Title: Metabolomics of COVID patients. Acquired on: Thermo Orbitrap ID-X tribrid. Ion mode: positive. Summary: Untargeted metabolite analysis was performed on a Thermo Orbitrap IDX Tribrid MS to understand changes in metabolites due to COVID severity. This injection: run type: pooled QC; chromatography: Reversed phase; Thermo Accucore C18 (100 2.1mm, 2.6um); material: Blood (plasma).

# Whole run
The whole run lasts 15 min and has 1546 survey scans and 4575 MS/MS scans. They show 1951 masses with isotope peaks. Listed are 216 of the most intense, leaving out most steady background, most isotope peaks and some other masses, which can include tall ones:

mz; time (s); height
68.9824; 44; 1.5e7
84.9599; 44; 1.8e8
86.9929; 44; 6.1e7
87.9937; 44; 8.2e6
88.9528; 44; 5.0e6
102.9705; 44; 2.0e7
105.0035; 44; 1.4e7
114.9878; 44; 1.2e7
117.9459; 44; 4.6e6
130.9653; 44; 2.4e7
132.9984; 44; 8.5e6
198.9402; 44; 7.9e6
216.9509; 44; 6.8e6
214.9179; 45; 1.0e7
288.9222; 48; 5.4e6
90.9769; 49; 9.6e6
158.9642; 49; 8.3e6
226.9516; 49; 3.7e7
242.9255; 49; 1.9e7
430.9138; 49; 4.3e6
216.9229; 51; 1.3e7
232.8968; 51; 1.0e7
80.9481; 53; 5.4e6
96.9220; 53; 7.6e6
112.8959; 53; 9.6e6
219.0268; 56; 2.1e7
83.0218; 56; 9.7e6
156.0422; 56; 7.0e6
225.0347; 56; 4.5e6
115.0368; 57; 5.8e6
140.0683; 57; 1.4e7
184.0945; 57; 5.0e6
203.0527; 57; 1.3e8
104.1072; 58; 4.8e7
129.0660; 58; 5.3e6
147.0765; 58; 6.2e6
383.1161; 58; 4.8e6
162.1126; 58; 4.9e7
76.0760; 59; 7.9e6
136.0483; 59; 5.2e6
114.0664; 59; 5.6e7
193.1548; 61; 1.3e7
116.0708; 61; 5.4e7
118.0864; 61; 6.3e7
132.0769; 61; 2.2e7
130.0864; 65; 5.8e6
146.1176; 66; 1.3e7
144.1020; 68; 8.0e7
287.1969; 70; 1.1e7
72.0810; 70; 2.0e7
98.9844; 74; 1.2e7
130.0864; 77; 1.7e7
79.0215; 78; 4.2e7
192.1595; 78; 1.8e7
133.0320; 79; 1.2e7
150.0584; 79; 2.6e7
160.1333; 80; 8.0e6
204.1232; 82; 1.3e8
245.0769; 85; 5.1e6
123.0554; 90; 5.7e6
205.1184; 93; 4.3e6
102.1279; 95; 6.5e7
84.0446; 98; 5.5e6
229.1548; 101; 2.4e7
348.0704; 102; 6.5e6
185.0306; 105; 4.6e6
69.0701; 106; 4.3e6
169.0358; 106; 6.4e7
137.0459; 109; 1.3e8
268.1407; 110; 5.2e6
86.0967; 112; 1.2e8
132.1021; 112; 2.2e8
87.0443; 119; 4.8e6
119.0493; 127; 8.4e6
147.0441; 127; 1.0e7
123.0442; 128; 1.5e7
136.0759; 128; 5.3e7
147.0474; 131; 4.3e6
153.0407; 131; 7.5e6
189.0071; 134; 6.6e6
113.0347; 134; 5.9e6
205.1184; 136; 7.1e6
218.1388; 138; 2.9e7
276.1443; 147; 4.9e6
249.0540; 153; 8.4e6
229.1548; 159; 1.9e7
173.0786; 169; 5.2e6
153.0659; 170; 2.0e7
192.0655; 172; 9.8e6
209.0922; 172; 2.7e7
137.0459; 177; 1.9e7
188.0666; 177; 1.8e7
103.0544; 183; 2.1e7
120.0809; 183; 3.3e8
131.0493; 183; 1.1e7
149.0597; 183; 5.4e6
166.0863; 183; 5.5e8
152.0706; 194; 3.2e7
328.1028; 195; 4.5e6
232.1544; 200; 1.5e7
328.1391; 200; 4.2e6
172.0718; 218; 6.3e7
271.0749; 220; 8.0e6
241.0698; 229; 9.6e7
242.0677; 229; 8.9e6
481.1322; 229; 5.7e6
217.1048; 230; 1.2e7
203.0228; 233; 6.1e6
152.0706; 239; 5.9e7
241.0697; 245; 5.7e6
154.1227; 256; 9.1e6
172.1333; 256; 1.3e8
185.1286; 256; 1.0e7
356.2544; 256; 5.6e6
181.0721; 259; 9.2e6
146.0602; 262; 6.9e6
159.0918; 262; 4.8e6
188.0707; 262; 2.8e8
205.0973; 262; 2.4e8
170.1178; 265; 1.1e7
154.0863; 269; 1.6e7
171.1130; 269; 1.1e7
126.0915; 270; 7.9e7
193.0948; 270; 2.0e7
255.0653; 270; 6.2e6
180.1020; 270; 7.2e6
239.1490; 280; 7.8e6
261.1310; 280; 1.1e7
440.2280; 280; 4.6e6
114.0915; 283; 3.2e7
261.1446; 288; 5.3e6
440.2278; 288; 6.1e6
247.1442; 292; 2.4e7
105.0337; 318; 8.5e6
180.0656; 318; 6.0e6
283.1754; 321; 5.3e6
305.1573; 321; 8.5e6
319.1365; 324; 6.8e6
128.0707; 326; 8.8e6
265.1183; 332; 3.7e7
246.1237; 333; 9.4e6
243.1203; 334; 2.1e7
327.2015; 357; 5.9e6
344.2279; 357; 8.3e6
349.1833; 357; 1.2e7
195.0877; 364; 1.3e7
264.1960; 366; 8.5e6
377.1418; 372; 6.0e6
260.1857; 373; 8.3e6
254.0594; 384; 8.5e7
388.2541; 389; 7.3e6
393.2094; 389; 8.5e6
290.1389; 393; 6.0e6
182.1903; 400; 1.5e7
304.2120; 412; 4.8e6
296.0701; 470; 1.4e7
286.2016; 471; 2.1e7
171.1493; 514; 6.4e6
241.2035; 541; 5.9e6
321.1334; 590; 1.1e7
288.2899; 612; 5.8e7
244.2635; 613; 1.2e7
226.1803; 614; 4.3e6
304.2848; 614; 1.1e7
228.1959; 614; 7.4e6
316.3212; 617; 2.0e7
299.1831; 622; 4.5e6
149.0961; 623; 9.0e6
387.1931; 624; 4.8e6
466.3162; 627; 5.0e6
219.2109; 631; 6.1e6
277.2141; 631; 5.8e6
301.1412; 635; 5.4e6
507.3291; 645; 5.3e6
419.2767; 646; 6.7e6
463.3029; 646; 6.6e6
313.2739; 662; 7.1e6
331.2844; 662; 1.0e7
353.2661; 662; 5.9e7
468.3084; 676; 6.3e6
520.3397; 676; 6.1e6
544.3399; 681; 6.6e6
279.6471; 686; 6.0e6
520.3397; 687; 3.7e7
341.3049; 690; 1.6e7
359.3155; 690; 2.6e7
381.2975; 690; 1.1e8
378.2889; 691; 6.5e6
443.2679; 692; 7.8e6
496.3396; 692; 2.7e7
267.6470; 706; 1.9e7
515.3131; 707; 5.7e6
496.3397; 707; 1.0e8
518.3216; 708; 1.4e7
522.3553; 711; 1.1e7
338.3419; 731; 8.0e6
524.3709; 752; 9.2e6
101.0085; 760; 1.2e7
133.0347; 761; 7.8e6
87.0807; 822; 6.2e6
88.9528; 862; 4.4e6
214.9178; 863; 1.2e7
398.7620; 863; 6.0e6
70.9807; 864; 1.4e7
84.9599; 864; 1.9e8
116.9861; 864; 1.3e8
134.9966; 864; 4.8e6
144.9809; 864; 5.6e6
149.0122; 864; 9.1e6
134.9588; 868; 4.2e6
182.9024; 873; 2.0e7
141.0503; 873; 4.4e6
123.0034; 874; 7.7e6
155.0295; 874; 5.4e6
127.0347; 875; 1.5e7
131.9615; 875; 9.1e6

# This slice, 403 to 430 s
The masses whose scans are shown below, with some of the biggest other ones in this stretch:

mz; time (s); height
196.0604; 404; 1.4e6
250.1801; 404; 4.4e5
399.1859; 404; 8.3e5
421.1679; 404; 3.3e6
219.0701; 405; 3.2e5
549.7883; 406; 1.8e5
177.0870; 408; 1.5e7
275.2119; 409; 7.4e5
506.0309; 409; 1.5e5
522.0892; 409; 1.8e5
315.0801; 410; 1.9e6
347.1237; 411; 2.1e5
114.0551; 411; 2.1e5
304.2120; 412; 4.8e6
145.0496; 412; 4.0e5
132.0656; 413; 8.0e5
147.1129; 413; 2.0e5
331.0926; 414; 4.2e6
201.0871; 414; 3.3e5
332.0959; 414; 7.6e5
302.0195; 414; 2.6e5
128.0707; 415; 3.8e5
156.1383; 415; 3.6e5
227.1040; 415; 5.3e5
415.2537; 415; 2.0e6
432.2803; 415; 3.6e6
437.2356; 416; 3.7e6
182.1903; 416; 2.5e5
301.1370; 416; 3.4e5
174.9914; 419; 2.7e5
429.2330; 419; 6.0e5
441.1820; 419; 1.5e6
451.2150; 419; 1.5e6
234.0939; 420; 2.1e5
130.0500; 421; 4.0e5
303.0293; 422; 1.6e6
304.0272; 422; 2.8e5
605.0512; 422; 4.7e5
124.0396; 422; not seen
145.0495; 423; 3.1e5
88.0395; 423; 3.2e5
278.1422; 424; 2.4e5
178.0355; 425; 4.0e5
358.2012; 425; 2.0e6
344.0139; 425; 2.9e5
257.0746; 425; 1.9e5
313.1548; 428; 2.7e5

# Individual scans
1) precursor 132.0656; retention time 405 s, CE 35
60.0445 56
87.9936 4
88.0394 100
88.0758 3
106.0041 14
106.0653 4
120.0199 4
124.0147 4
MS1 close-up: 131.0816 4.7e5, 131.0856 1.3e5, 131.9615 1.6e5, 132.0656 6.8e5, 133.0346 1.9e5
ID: Ion C5H10NO3+, likely [M+H]+ of C5H9NO3; structure open. Confidence 0.72.
Peak formulas, by exact mass:
  m/z 88.0394 C3H6NO2+ (C2H4O lost)
  m/z 60.0445 C2H6NO+ (C3H4O2 lost)

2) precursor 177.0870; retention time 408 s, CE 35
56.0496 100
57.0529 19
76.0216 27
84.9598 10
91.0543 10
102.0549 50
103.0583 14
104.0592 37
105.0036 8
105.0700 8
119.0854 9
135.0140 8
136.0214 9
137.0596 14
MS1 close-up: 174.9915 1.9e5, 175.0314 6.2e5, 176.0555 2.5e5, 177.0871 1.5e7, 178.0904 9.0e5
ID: Ion C6H13N2O4+, likely [M+H]+ of C6H12N2O4; structure open. Confidence 0.75. Likely class: Carboxylic acids and derivatives.
Chance of each structure for C6H12N2O4 [M+H]+:
  29% Ethylenediaminediacetic acid, O=C(O)CNCCNCC(=O)O
  23% 2-amino-4-(2-aminoacetyl)oxybutanoic acid, NCC(=O)OCCC(N)C(=O)O
  3% Glycyl-dl-threonine, CC(O)C(NC(=O)CN)C(=O)O
  45% other
Peak formulas, by exact mass:
  m/z 102.0549 C4H8NO2+ (C2H5NO2 lost)
  m/z 56.0496 C3H6N+

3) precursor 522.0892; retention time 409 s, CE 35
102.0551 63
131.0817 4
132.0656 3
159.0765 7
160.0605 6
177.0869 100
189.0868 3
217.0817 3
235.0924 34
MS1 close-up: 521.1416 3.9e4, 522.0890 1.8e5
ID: Low-mass fragments fit 160.0605 C6H10NO4+, 159.0765 C6H11N2O3+, 102.0551 C4H8NO2+.

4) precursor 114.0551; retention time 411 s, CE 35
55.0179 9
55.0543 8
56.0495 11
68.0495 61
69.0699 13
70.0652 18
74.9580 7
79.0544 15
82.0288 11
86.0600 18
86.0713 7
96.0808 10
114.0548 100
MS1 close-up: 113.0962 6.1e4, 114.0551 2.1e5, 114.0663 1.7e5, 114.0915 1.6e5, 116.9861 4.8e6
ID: Ion C5H8NO2+, likely [M+H]+ of C5H7NO2; structure open. Confidence 0.73. The spectrum may be mixed.
Peak formulas, by exact mass:
  m/z 114.0548 C5H8NO2+ precursor
  m/z 86.0600 C4H8NO+ (CO lost)
  m/z 82.0288 C4H4NO+ (CH4O lost)
  m/z 70.0652 C4H8N+ (CO2 lost)
  m/z 68.0495 C4H6N+ (CH2O2 lost)
  m/z 56.0495 C3H6N+ (C2H2O2 lost)
  m/z 55.0543 C4H7+ (CHNO2 lost)
  m/z 55.0179 C3H3O+ (C2H5NO lost)

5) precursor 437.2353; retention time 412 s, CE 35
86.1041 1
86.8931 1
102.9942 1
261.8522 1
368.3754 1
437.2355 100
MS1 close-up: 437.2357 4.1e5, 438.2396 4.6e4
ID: The ion is C18H38NaO10+. Another ion of the same compound would help confirm this.

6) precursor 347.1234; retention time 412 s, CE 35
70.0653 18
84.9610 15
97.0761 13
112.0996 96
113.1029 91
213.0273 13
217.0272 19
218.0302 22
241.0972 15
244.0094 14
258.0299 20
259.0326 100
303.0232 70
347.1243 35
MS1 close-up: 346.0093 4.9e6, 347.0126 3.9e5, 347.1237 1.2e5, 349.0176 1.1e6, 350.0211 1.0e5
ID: Ion formula probably C17H19N2O6+. The call may need more than this one scan. The spectrum may be mixed.

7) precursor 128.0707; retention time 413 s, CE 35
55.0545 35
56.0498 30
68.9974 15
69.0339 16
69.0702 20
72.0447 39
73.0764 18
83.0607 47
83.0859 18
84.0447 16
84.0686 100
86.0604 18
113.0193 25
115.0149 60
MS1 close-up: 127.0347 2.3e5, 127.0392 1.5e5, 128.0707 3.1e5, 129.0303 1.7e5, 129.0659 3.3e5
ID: Ion formula probably C6H10NO2+. Some main peaks are unassigned, so the spectrum may be mixed.

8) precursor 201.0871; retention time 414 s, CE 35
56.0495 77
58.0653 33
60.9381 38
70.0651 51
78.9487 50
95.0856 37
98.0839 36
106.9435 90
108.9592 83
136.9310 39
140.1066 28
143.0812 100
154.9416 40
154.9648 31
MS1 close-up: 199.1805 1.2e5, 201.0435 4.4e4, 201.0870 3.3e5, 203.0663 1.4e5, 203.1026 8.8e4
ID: Ion formula probably C8H13N2O4+. Possibly formed in the source. Some main peaks are unassigned, so the spectrum may be mixed.

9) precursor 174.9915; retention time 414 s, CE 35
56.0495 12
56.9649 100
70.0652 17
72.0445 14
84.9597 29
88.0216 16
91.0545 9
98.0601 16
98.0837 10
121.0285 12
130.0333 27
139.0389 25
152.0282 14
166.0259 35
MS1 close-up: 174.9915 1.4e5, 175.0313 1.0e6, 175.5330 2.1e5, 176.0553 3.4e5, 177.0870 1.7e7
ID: No annotation. The spectrum may be mixed.

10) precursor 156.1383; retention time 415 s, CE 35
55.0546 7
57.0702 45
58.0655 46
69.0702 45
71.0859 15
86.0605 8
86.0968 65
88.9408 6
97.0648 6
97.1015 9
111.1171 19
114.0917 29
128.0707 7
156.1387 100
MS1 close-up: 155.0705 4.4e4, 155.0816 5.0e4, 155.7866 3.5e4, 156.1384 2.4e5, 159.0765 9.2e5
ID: The ion is C9H18NO+. Confidence 1.00.
Peak formulas, by exact mass:
  m/z 156.1387 C9H18NO+ precursor
  m/z 114.0917 C6H12NO+ (C3H6 lost)
  m/z 111.1171 C8H15+ (CH3NO lost)
  m/z 97.1015 C7H13+ (C2H5NO lost)
  m/z 97.0648 C6H9O+ (C3H9N lost)
  m/z 86.0968 C5H12N+ (C4H6O lost)
  m/z 86.0605 C4H8NO+ (C5H10 lost)
  m/z 71.0859 C5H11+ (C4H7NO lost)
  m/z 69.0702 C5H9+ (C4H9NO lost)
  m/z 58.0655 C3H8N+ (C6H10O lost)
  m/z 57.0702 C4H9+ (C5H9NO lost)
  m/z 55.0546 C4H7+

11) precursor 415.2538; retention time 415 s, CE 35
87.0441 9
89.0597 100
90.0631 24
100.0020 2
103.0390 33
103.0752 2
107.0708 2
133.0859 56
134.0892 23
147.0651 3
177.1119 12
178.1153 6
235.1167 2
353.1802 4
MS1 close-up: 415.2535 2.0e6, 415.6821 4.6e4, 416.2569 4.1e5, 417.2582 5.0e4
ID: Comes out with scan 5, and the two masses fit one molecule, C18H38O10, as [M+Na]+ there and [M+H]+ here. [M+H]+ of C18H38O10, probably Nonaethylene glycol, OCCOCCOCCOCCOCCOCCOCCOCCOCCO. Confidence 0.80. Likely class: Organooxygen compounds.
Chance of each structure for C18H38O10 [M+H]+:
  80% Nonaethylene glycol, OCCOCCOCCOCCOCCOCCOCCOCCOCCO
  20% other
Peak formulas, by exact mass:
  m/z 353.1802 C15H29O9+
  m/z 177.1119 C8H17O4+ (*CCOCCOCCOCCO)
  m/z 133.0859 C6H13O3+ (*CCOCCOCCO)
  m/z 103.0390 C4H7O3+
  m/z 89.0597 C4H9O2+ (*CCOCCO)
  m/z 87.0441 C4H7O2+

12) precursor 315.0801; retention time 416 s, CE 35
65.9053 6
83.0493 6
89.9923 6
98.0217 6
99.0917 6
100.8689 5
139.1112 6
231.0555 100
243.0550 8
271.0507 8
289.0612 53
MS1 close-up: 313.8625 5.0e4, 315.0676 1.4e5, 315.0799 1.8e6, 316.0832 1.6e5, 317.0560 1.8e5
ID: The ion is C10H16N2NaO8+. This scan alone may not settle the call. Some main peaks are unassigned, so the spectrum may be mixed.

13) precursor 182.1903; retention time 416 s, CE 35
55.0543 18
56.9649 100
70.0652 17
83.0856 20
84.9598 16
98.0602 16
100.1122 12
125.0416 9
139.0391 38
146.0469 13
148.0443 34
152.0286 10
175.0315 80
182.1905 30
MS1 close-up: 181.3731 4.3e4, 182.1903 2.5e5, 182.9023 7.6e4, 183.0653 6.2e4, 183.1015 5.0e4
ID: The ion is C12H24N+. Some main peaks are unassigned, so the spectrum may be mixed.

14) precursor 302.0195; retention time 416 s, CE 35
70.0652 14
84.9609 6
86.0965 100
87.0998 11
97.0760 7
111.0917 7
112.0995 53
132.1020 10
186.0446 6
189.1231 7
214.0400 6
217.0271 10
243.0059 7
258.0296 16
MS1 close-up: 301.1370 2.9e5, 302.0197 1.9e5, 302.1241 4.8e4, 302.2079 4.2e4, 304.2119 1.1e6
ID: Probably not a sample metabolite as such: iron adduct ion, FeC9H14N2O6+. This scan alone may not settle the call. Confidence 0.75.

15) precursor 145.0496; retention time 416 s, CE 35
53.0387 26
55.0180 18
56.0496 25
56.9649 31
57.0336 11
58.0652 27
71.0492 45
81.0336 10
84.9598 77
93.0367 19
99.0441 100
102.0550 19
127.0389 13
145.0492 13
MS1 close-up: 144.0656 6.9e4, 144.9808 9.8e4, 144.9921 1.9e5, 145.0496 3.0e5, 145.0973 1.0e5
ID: The ion is C6H9O4+. Confidence 1.00.
Peak formulas, by exact mass:
  m/z 145.0492 C6H9O4+ precursor
  m/z 127.0389 C6H7O3+ (H2O lost)
  m/z 99.0441 C5H7O2+ (CH2O2 lost)
  m/z 81.0336 C5H5O+ (CH2O2 + H2O lost)
  m/z 71.0492 C4H7O+ (C2H2O3 lost)
  m/z 57.0336 C3H5O+ (C3H4O3 lost)
  m/z 55.0180 C3H3O+ (C3H6O3 lost)
  m/z 53.0387 C4H5+ (C2H4O4 lost)

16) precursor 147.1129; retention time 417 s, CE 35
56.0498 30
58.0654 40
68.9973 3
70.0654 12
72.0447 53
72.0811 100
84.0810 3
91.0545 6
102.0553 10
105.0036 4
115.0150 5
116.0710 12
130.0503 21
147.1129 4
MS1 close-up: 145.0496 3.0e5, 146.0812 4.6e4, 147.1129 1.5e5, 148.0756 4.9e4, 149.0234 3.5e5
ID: The ion is C6H15N2O2+. Confidence 1.00.
Peak formulas, by exact mass:
  m/z 147.1129 C6H15N2O2+ precursor
  m/z 116.0710 C5H10NO2+ (CH5N lost)
  m/z 102.0553 C4H8NO2+ (C2H7N lost)
  m/z 72.0811 C4H10N+ (C2H5NO2 lost)
  m/z 72.0447 C3H6NO+ (C3H9NO lost)
  m/z 70.0654 C4H8N+ (C2H7NO2 lost)
  m/z 58.0654 C3H8N+ (C3H7NO2 lost)
  m/z 56.0498 C3H6N+ (C3H9NO2 lost)

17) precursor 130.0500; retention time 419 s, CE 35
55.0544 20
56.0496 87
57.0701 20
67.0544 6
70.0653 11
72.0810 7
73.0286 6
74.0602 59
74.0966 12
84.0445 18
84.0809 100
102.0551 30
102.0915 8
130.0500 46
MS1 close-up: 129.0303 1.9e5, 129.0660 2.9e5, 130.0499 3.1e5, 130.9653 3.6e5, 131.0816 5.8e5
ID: The ion is C5H8NO3+. Confidence 0.95. Likely class: Carboxylic acids and derivatives.
Peak formulas, by exact mass:
  m/z 130.0500 C5H8NO3+ precursor
  m/z 102.0551 C4H8NO2+ (CO lost)
  m/z 84.0445 C4H6NO+ (CH2O2 lost)
  m/z 74.0602 C3H8NO+ (C2O2 lost)
  m/z 73.0286 C3H5O2+ (C2H3NO lost)
  m/z 56.0496 C3H6N+ (C2H2O3 lost)
  m/z 55.0544 C4H7+ (CHNO3 lost)

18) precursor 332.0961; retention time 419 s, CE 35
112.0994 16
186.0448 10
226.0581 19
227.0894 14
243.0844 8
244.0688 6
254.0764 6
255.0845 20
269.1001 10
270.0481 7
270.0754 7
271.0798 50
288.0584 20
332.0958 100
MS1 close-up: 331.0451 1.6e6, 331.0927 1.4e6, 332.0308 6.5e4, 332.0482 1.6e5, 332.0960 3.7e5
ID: Ion formula probably C16H15N2O6+. What was isolated is the M+1 isotope of that ion.

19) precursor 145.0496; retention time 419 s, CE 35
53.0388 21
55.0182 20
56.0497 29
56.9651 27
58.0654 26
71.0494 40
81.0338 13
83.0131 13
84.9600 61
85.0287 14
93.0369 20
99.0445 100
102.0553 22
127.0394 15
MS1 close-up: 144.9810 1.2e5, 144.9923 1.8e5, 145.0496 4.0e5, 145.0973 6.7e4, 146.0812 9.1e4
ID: The ion is C6H9O4+. Confidence 1.00.
Peak formulas, by exact mass:
  m/z 127.0394 C6H7O3+ (H2O lost)
  m/z 99.0445 C5H7O2+ (CH2O2 lost)
  m/z 85.0287 C4H5O2+ (C2H4O2 lost)
  m/z 83.0131 C4H3O2+ (C2H6O2 lost)
  m/z 81.0338 C5H5O+ (CH2O2 + H2O lost)
  m/z 71.0494 C4H7O+ (C2H2O3 lost)
  m/z 55.0182 C3H3O+ (C3H6O3 lost)
  m/z 53.0388 C4H5+ (C2H4O4 lost)

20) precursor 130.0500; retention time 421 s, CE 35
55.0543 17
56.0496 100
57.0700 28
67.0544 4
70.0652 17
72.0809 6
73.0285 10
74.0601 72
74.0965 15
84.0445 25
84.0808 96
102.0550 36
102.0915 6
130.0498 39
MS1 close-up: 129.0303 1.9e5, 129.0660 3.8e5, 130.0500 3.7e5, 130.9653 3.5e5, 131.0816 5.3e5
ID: The ion is C5H8NO3+. Confidence 0.95. Likely class: Carboxylic acids and derivatives.
Peak formulas, by exact mass:
  m/z 130.0498 C5H8NO3+ precursor
  m/z 102.0550 C4H8NO2+ (CO lost)
  m/z 84.0445 C4H6NO+ (CH2O2 lost)
  m/z 74.0601 C3H8NO+ (C2O2 lost)
  m/z 73.0285 C3H5O2+ (C2H3NO lost)
  m/z 56.0496 C3H6N+ (C2H2O3 lost)
  m/z 55.0543 C4H7+ (CHNO3 lost)

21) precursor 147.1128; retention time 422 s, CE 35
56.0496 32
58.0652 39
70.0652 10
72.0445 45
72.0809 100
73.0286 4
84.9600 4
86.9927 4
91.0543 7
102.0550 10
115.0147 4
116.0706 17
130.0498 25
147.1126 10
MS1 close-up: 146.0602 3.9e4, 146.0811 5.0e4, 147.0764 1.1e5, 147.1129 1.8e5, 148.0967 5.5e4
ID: The ion is C6H15N2O2+. Confidence 1.00.
Peak formulas, by exact mass:
  m/z 147.1126 C6H15N2O2+ precursor
  m/z 116.0706 C5H10NO2+ (CH5N lost)
  m/z 102.0550 C4H8NO2+ (C2H7N lost)
  m/z 72.0809 C4H10N+ (C2H5NO2 lost)
  m/z 72.0445 C3H6NO+ (C3H9NO lost)
  m/z 70.0652 C4H8N+ (C2H7NO2 lost)
  m/z 58.0652 C3H8N+ (C3H7NO2 lost)
  m/z 56.0496 C3H6N+ (C3H9NO2 lost)

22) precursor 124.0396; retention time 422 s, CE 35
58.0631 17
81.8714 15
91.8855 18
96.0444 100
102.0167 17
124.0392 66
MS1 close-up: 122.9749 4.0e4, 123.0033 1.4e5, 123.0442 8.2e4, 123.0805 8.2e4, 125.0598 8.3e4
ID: Ion C6H6NO2+, likely [M+H]+ of C6H5NO2; structure open. Confidence 0.89.
Chance of each structure for C6H5NO2 [M+H]+:
  41% Picolinic acid, O=C(O)c1ccccn1
  59% other
Peak formulas, by exact mass:
  m/z 124.0392 C6H6NO2+ precursor
  m/z 96.0444 C5H6NO+ (CO lost)

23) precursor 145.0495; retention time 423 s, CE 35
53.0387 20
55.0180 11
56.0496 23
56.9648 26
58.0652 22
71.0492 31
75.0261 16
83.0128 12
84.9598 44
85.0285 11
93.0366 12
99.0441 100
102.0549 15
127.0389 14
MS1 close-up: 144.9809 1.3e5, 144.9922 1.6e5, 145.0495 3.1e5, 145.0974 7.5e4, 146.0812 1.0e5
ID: The ion is C6H9O4+. Confidence 1.00.
Peak formulas, by exact mass:
  m/z 127.0389 C6H7O3+ (H2O lost)
  m/z 99.0441 C5H7O2+ (CH2O2 lost)
  m/z 85.0285 C4H5O2+ (C2H4O2 lost)
  m/z 83.0128 C4H3O2+ (C2H6O2 lost)
  m/z 71.0492 C4H7O+ (C2H2O3 lost)
  m/z 55.0180 C3H3O+ (C3H6O3 lost)
  m/z 53.0387 C4H5+ (C2H4O4 lost)

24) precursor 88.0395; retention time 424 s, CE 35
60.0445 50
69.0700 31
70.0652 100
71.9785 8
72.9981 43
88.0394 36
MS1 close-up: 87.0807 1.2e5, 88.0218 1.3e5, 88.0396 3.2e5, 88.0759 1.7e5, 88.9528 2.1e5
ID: Ion formula probably C3H6NO2+. Possibly formed in the source. The spectrum may be mixed.

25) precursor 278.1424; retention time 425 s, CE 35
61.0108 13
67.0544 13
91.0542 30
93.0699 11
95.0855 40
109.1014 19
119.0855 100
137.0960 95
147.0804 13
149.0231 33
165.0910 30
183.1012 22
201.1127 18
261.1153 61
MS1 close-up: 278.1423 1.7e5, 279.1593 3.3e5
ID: The ion is C12H24NO4S+. Confidence 0.99.
Peak formulas, by exact mass:
  m/z 261.1153 C12H21O4S+ (NH3 lost)
  m/z 201.1127 C10H17O4+ (C2H7NS lost)
  m/z 183.1012 C10H15O3+
  m/z 165.0910 C10H13O2+
  m/z 147.0804 C10H11O+
  m/z 137.0960 C9H13O+
  m/z 119.0855 C9H11+
  m/z 109.1014 C8H13+
  m/z 95.0855 C7H11+
  m/z 93.0699 C7H9+
  m/z 91.0542 C7H7+
  m/z 67.0544 C5H7+
  m/z 61.0108 C2H5S+

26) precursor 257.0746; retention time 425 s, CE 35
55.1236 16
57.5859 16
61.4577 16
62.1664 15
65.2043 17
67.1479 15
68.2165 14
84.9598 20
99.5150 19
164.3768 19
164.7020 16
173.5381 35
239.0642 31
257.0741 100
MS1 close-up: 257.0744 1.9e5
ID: The ion is C8H14N2NaO6+. Another ion of the same compound would help confirm this. Some main peaks are unassigned, so the spectrum may be mixed.

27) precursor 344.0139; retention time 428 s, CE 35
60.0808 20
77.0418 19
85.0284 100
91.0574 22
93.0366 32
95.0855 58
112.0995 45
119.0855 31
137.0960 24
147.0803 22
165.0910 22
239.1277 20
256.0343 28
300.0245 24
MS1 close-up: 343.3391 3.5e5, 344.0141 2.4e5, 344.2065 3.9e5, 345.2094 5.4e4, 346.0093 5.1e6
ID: Low-mass fragments fit 137.0960 C9H13O+, 119.0855 C9H11+, 95.0855 C7H11+, 85.0284 C4H5O2+, 60.0808 C3H10N+. Often a marker: 85.0284 (the acylcarnitine marker); isomers are possible. The spectrum may be mixed.

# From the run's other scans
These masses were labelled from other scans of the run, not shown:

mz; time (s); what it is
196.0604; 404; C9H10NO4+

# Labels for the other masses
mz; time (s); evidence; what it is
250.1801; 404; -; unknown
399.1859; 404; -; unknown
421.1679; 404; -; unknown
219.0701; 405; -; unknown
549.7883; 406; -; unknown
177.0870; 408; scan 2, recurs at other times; probably C6H12N2O4 [M+H]+ (perhaps background, or a peak's tail)
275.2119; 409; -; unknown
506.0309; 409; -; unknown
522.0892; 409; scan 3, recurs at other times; unknown (perhaps background, or a peak's tail)
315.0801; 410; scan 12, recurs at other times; probably C10H16N2NaO8+ (the spectrum may be mixed) (perhaps background, or a peak's tail)
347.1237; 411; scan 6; tentatively C17H19N2O6+ (the spectrum may be mixed)
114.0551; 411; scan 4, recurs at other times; probably C5H7NO2 [M+H]+ (the spectrum may be mixed) (perhaps background, or a peak's tail)
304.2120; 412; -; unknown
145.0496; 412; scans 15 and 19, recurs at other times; C6H9O4+ (perhaps background, or a peak's tail)
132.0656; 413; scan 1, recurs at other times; probably C5H9NO3 [M+H]+ (perhaps background, or a peak's tail)
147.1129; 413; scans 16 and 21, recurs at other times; C6H15N2O2+ (perhaps background, or a peak's tail)
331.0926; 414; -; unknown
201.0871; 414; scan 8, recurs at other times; tentatively C8H13N2O4+ (the spectrum may be mixed) (perhaps background, or a peak's tail)
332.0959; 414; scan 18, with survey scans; probably an isotope peak of 331.0926
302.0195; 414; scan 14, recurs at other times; probably an iron adduct ion (perhaps background, or a peak's tail)
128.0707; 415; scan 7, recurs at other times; tentatively C6H10NO2+ (the spectrum may be mixed) (perhaps background, or a peak's tail)
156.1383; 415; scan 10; C9H18NO+
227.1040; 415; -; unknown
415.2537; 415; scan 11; likely Nonaethylene glycol, C18H38O10 [M+H]+, usually a lab contaminant
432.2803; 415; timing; probably [M+NH4]+ of the molecule that gives 415.2537 (likely Nonaethylene glycol), usually a lab contaminant
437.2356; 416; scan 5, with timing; probably [M+Na]+ of the molecule that gives 415.2537 (likely Nonaethylene glycol), usually a lab contaminant
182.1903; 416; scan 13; probably C12H24N+ (the spectrum may be mixed)
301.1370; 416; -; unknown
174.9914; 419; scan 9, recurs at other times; unknown (perhaps background, or a peak's tail)
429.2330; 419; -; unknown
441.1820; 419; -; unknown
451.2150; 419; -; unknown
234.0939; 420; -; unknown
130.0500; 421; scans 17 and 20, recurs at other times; C5H8NO3+ (perhaps background, or a peak's tail)
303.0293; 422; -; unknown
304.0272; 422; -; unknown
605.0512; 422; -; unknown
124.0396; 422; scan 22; probably C6H5NO2 [M+H]+ (not in the survey scan, so doubtful)
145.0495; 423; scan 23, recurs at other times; C6H9O4+ (perhaps background, or a peak's tail)
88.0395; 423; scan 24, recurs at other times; tentatively C3H6NO2+ (the spectrum may be mixed) (perhaps background, or a peak's tail)
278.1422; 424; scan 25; C12H24NO4S+
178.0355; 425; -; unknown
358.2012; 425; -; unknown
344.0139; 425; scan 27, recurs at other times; unknown (perhaps background, or a peak's tail)
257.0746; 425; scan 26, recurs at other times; probably C8H14N2NaO6+ (the spectrum may be mixed) (perhaps background, or a peak's tail)
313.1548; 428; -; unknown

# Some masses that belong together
- At 415 s, 3 masses probably come from one molecule, likely Nonaethylene glycol (C18H38O10), usually a lab contaminant: 415.2537 [M+H]+, 437.2356 [M+Na]+ and 432.2803 [M+NH4]+.